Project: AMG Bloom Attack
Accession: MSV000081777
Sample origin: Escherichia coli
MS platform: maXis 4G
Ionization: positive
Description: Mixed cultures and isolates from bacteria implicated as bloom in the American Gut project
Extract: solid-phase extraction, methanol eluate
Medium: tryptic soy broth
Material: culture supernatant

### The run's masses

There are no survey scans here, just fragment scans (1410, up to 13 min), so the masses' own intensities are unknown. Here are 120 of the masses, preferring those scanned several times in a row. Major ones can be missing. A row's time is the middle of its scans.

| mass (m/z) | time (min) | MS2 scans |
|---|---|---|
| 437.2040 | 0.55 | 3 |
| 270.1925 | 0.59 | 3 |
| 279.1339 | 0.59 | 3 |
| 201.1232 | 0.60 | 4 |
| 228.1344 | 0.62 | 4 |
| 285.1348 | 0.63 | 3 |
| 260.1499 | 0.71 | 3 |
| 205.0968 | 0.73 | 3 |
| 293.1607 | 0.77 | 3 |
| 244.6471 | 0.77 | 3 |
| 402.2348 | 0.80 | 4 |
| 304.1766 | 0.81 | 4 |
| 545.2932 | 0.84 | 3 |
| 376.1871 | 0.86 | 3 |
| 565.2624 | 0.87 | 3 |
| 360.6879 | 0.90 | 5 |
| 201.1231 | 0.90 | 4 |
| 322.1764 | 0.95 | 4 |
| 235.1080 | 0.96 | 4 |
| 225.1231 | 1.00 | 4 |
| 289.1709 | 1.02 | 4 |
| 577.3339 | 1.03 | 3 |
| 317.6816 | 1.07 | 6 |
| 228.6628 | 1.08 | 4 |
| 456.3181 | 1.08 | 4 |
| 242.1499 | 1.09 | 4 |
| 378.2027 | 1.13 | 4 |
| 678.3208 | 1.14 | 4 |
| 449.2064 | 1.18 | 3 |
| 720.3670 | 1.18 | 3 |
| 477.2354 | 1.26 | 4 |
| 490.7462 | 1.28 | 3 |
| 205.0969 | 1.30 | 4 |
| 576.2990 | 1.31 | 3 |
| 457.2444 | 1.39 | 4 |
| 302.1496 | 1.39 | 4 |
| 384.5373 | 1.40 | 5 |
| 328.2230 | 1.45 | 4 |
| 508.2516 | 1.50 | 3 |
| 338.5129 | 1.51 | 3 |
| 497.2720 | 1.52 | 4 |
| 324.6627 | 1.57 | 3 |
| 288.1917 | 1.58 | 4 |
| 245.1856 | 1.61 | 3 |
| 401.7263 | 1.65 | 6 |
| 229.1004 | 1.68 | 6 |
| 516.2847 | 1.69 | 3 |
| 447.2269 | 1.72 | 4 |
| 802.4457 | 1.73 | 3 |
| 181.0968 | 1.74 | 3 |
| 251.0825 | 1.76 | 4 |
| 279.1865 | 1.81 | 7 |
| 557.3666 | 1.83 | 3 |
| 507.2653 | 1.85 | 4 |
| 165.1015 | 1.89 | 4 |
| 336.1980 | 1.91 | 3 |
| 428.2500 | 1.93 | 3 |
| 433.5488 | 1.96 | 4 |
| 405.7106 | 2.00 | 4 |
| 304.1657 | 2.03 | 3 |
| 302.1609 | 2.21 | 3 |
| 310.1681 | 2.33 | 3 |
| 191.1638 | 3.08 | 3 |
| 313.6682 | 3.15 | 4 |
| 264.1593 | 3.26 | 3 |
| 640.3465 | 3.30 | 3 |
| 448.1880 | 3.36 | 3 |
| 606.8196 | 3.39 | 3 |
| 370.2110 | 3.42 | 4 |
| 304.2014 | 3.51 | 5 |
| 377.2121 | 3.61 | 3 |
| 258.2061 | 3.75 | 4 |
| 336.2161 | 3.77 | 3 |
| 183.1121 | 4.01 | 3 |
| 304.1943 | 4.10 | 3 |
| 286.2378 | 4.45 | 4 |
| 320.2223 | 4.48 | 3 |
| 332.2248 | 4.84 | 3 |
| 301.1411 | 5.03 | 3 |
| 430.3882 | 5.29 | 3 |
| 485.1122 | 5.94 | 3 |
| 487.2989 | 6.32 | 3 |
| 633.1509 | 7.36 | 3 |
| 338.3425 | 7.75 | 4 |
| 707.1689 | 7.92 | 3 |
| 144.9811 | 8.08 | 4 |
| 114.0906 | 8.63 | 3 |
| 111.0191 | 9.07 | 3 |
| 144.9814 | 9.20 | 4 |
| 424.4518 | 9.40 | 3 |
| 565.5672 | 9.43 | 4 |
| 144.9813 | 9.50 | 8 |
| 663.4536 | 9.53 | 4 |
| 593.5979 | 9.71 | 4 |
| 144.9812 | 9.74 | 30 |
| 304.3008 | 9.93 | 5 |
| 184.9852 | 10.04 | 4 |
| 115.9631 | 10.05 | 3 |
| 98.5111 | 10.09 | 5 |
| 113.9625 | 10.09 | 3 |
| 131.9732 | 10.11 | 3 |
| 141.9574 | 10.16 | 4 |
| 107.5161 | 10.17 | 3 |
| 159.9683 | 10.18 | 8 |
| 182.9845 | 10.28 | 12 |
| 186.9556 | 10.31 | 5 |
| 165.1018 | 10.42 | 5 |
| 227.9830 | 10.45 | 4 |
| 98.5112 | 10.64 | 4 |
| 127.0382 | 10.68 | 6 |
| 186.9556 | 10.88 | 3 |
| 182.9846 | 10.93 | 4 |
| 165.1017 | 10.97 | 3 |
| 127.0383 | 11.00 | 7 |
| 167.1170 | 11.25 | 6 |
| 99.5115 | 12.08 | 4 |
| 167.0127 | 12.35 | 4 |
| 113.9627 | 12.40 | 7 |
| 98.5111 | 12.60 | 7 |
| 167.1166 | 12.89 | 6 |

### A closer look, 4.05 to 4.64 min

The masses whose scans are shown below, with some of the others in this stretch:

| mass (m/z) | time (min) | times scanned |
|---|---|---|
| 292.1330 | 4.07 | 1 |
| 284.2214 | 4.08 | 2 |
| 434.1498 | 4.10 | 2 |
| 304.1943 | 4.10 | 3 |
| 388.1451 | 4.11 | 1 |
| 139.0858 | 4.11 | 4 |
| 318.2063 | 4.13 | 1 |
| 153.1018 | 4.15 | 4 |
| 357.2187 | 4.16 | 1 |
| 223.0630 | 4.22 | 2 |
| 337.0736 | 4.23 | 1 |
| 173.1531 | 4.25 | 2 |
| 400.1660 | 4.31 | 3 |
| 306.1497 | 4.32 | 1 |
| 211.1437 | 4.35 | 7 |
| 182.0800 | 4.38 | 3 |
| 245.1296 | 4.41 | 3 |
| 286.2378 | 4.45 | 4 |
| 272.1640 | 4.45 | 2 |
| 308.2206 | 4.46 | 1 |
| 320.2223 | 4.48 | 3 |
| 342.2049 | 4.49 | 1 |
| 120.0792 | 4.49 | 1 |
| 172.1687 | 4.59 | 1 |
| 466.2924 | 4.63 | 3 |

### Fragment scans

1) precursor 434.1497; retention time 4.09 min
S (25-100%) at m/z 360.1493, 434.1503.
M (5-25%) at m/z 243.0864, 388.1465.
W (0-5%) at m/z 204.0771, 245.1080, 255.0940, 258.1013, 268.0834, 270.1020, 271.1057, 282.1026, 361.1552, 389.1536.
Formula candidates: C26H25ClNO3+ 0.11. Losses from the precursor: C2H2O3 to 360.1493.

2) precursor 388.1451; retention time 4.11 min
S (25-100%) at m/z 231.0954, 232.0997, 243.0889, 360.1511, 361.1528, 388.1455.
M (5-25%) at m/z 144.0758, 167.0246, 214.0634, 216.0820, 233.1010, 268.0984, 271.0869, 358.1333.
Losses from the precursor: CH2O to 358.1333.

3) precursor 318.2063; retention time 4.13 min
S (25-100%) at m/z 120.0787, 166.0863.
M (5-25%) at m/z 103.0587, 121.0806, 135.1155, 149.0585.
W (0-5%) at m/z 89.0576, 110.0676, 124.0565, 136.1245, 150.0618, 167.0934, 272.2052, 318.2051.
Composition C19H28NO3+; not identified further. This scan alone may not settle the call.

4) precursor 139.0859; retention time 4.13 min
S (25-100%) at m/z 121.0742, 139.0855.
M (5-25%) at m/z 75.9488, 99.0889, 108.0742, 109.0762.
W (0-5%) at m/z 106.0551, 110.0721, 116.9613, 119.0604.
Ion C7H11N2O+, likely [M+H]+ of C7H10N2O; structure open.
Candidates for C7H10N2O [M+H]+, with the chance of each: [2-(1H-imidazol-2-yl)cyclopropyl]methanol, OCC1CC1c1ncc[nH]1, p=9%; (5-cyclopropyl-1H-imidazol-2-yl)methanol, OCc1ncc(C2CC2)[nH]1, p=8%; CCc1cncc(CO)n1 (in silico), p=7%; none of these, p=76%
Fragment ions: 109.0762 = C6H9N2+ (CH2O lost); 121.0742 = C7H9N2+ (H2O lost); 139.0855 = C7H11N2O+ precursor

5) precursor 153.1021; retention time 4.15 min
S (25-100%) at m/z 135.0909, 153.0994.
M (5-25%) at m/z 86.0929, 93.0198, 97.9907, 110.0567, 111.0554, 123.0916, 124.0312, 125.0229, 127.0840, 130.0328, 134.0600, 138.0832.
Losses from the precursor: H2O to 135.0909, CH2O to 123.0916, C3H6 to 111.0554. Fragments with one fitting formula: 123.0916 C7H11N2+, 111.0554 C5H7N2O+.

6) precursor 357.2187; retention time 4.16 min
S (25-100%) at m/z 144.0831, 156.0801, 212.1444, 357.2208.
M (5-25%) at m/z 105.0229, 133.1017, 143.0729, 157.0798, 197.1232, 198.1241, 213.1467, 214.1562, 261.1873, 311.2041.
Fragments with one fitting formula: 156.0801 C11H10N+.

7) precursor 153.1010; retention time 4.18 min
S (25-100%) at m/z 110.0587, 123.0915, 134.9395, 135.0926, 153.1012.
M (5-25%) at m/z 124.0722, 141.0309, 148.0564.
Best ion formula, uncertain: C8H13N2O+. This scan alone may not settle the call.

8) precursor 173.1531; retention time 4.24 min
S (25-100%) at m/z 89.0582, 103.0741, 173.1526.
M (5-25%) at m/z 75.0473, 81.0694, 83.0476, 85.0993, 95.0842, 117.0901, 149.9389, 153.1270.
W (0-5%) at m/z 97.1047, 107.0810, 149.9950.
[M+H]+ of C10H20O2; best candidate, uncertain: Capric acid, CCCCCCCCCC(=O)O. Likely class: Fatty Acyls.
Candidates for C10H20O2 [M+H]+, with the chance of each: Capric acid, CCCCCCCCCC(=O)O, p=60%; none of these, p=40%
Fragment ions: 81.0694 = C6H9+; 83.0476 = C5H7O+; 95.0842 = C7H11+; 103.0741 = C5H11O2+ (C5H10 lost); 117.0901 = C6H13O2+ (C4H8 lost); 173.1526 = C10H21O2+ precursor

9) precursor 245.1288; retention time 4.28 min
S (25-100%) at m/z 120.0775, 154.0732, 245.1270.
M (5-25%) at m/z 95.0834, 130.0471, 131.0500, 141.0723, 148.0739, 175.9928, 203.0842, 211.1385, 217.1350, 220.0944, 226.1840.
Composition C14H17N2O2+; not identified further.

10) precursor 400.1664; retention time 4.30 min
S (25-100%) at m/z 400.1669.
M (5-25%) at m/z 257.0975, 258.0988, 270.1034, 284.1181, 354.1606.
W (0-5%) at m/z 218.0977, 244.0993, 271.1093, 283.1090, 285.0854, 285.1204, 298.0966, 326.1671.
Best ion formula, uncertain: C21H23FN3O4+.
Candidates for C21H22FN3O4 [M+H]+, with the chance of each: CCOC(=O)c1cc2c(Nc3ccc(F)c(OCC)c3)cc(NC(C)=O)cc2[nH]1, p=29%; COc1ccc(F)cc1-c1ccnc2[nH]c(C3CN(C(=O)O)C(C)(C)CO3)cc12, p=5%; COc1cc(F)ccc1-c1ccnc2[nH]c(C3CN(C(=O)O)C(C)(C)CO3)cc12, p=4%; none of these, p=62%
Fragment ions: 218.0977 = C13H13FNO+; 257.0975 = C16H14FO2+; 285.0854 = C15H13N2O4+; 354.1606 = C20H21FN3O2+ (CH2O2 lost); 400.1669 = C21H23FN3O4+ precursor

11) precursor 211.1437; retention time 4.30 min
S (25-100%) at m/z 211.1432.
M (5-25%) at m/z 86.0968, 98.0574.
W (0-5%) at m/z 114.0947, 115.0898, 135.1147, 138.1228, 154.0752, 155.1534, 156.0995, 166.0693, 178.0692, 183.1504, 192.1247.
[M+H]+ of C11H18N2O2; a weak lead is Cyclo(proline-leucine), CC(C)CC1NC(=O)C2CCCN2C1=O or something close to it.

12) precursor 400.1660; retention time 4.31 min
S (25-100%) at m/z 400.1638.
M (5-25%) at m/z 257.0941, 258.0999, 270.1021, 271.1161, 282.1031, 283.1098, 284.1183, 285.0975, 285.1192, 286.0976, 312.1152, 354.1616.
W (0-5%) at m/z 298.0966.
Best ion formula, uncertain: C21H23FN3O4+.
Candidates for C21H22FN3O4 [M+H]+, with the chance of each: COc1ccc(F)cc1-c1ccnc2[nH]c(C3CN(C(=O)O)C(C)(C)CO3)cc12, p=18%; COc1cc(F)ccc1-c1ccnc2[nH]c(C3CN(C(=O)O)C(C)(C)CO3)cc12, p=8%; CCOC(=O)c1cc2c(Nc3ccc(F)c(OCC)c3)cc(NC(C)=O)cc2[nH]1, p=6%; none of these, p=68%
Fragment ions: 283.1098 = C18H16FO2+; 285.0975 = C16H15NO4+•; 312.1152 = C19H17FO3+•; 354.1616 = C20H21FN3O2+ (CH2O2 lost); 400.1638 = C21H23FN3O4+ precursor

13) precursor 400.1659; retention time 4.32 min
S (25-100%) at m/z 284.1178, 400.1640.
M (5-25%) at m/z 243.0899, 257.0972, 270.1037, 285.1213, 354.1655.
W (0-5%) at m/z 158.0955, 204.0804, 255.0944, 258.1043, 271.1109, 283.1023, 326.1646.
Losses from the precursor: C2H2O3 to 326.1646. Fragments with one fitting formula: 158.0955 C11H12N+.

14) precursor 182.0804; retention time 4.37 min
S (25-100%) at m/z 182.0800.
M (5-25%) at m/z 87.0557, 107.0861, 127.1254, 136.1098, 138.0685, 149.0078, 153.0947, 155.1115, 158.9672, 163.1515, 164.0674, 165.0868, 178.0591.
Best ion formula, uncertain: C9H12NO3+. This scan alone may not settle the call.

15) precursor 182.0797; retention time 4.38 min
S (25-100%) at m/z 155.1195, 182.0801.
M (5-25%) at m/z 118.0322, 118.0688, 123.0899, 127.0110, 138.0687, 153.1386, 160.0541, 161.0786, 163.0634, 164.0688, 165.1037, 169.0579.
Composition C9H12NO3+; not identified further. This scan alone may not settle the call.

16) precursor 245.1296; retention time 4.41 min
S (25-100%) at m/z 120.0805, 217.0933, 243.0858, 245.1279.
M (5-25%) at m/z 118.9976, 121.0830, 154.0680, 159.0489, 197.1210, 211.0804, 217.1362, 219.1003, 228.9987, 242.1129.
Best ion formula, uncertain: C14H17N2O2+.

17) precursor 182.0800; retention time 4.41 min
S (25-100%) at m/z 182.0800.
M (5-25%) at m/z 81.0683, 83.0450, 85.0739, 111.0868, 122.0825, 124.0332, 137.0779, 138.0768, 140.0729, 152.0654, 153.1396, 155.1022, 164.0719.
Best ion formula, uncertain: C9H12NO3+. This scan alone may not settle the call.

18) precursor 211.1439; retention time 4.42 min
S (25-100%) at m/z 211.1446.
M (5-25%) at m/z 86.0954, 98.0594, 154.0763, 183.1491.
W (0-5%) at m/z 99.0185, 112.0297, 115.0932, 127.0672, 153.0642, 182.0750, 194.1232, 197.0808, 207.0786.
[M+H]+ of C11H18N2O2; a weak lead is Cyclo(proline-leucine), CC(C)CC1NC(=O)C2CCCN2C1=O or something close to it. Likely class: Carboxylic acids and derivatives.
Candidates for C11H18N2O2 [M+H]+, with the chance of each: Cyclo(proline-leucine), CC(C)CC1NC(=O)C2CCCN2C1=O, p=34%; none of these, p=66%
Fragment ions: 86.0954 = C5H12N+; 98.0594 = C5H8NO+; 99.0185 = C3H3N2O2+; 153.0642 = C7H9N2O2+ (C4H10 lost); 183.1491 = C10H19N2O+ (CO lost); 211.1446 = C11H19N2O2+ precursor

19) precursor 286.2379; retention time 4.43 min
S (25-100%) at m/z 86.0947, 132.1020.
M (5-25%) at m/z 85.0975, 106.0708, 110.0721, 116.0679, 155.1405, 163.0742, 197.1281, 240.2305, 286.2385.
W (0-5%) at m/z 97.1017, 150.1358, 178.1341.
[M+H]+ of C16H31NO3; a weak lead is 2-(decanoylamino)hexanoic acid, CCCCCCCCCC(=O)NC(CCCC)C(=O)O or something close to it. Likely class: Carboxylic acids and derivatives.
Fragment ions: 86.0947 = C5H12N+; 97.1017 = C7H13+; 132.1020 = C6H14NO2+; 240.2305 = C15H30NO+ (CH2O2 lost); 286.2385 = C16H32NO3+ precursor

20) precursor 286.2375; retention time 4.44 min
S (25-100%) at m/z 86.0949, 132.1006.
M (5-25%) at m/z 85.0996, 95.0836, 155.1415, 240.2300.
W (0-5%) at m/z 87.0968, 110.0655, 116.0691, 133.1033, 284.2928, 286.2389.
[M+H]+ of C16H31NO3; a weak lead is 2-(decanoylamino)hexanoic acid, CCCCCCCCCC(=O)NC(CCCC)C(=O)O or something close to it. Likely class: Carboxylic acids and derivatives.
Fragment ions: 85.0996 = C6H13+; 86.0949 = C5H12N+; 132.1006 = C6H14NO2+; 155.1415 = C10H19O+; 240.2300 = C15H30NO+ (CH2O2 lost); 286.2389 = C16H32NO3+ precursor

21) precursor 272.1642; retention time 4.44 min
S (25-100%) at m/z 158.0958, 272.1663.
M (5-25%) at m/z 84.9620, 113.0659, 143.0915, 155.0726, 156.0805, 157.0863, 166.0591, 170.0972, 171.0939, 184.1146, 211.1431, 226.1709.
Fragments with one fitting formula: 158.0958 C11H12N+, 156.0805 C11H10N+.

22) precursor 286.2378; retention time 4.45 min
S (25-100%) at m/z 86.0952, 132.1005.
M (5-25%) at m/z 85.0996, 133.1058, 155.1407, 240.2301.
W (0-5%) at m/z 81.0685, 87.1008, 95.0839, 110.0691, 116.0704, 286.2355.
[M+H]+ of C16H31NO3; a weak lead is 2-(decanoylamino)hexanoic acid, CCCCCCCCCC(=O)NC(CCCC)C(=O)O or something close to it. Likely class: Carboxylic acids and derivatives.
Fragment ions: 85.0996 = C6H13+; 86.0952 = C5H12N+; 116.0704 = C5H10NO2+; 132.1005 = C6H14NO2+; 240.2301 = C15H30NO+ (CH2O2 lost); 286.2355 = C16H32NO3+ precursor

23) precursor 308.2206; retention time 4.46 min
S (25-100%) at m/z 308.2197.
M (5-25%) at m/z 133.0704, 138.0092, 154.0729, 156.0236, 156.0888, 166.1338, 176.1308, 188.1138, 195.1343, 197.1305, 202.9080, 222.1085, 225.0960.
Comes out with scan 19, and the two masses fit one molecule, C16H31NO3, as [M+H]+ there and [M+Na]+ here. That would make the ion C16H31NNaO3+.

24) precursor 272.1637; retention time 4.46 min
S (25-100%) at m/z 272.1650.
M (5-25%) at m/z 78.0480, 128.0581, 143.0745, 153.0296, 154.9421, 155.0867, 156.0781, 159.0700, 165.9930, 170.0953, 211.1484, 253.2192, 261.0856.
Best ion formula, uncertain: C17H22NO2+.

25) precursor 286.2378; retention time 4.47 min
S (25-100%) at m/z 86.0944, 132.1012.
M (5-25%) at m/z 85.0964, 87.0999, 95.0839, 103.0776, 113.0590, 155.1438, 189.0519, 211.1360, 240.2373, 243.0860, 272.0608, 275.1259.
Composition C16H32NO3+; not identified further. This scan alone may not settle the call.

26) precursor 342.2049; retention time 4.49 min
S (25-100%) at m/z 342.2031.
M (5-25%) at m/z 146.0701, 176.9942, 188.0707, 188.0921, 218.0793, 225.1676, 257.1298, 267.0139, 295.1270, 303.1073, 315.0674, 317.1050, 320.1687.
Best ion formula, uncertain: C19H29NNaO3+. Another ion of the same compound would help confirm this.

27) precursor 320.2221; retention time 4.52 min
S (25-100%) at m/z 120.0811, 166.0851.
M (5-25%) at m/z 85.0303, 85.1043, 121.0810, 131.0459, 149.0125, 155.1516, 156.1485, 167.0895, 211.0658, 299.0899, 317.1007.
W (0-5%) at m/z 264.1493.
[M+H]+ of C19H29NO3; a weak lead is Phe-C10:0, CCCCCCCCCC(=O)NC(Cc1ccccc1)C(=O)O or something close to it. This scan alone may not settle the call.
Candidates for C19H29NO3 [M+H]+, with the chance of each: Phe-C10:0, CCCCCCCCCC(=O)NC(Cc1ccccc1)C(=O)O, p=41%; none of these, p=59%
Fragment ions: 120.0811 = C8H10N+; 166.0851 = C9H12NO2+

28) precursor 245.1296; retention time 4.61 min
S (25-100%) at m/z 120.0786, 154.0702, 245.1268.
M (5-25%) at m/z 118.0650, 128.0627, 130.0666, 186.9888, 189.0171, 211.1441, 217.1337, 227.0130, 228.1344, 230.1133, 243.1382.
Best ion formula, uncertain: C14H17N2O2+.

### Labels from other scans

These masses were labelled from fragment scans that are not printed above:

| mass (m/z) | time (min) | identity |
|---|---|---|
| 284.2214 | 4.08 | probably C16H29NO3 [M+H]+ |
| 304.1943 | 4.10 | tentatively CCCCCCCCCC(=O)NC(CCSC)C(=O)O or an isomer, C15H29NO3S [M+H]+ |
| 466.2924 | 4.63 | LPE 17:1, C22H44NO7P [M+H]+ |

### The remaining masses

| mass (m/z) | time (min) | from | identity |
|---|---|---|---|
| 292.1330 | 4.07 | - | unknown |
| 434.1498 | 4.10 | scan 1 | unknown |
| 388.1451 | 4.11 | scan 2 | unknown |
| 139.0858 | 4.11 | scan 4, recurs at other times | probably C7H10N2O [M+H]+ (perhaps background, or a peak's tail) |
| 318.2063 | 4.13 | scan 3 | probably C19H28NO3+ |
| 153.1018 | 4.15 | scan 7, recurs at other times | tentatively C8H13N2O+ (perhaps background, or a peak's tail) |
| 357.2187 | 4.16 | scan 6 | unknown |
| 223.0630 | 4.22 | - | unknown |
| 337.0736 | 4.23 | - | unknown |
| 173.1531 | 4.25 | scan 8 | tentatively Capric acid, C10H20O2 [M+H]+ |
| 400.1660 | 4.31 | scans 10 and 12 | tentatively C21H23FN3O4+ |
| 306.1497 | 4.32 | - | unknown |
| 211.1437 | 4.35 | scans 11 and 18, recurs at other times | tentatively Cyclo(proline-leucine) or an isomer, C11H18N2O2 [M+H]+ (perhaps background, or a peak's tail) |
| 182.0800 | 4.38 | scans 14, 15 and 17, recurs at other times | tentatively C9H12NO3+ (perhaps background, or a peak's tail) |
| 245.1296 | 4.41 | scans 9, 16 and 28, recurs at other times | probably C14H17N2O2+ (perhaps background, or a peak's tail) |
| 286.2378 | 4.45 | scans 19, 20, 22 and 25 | tentatively 2-(decanoylamino)hexanoic acid or an isomer, C16H31NO3 [M+H]+ |
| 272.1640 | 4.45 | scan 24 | tentatively C17H22NO2+ |
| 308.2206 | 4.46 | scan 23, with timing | probably [M+Na]+ of the molecule that gives 286.2378 (tentatively 2-(decanoylamino)hexanoic acid or an isomer) |
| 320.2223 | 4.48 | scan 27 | tentatively Phe-C10:0 or an isomer, C19H29NO3 [M+H]+ |
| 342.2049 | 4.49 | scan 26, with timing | probably [M+Na]+ of the molecule that gives 320.2223 (tentatively Phe-C10:0 or an isomer) |
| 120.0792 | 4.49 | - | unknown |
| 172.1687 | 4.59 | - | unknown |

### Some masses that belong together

- At 4.45 min, 2 masses probably come from one molecule, tentatively 2-(decanoylamino)hexanoic acid or an isomer (C16H31NO3): 286.2378 [M+H]+ and 308.2206 [M+Na]+.
- At 4.48 min, 2 masses probably come from one molecule, tentatively Phe-C10:0 or an isomer (C19H29NO3): 320.2223 [M+H]+ and 342.2049 [M+Na]+.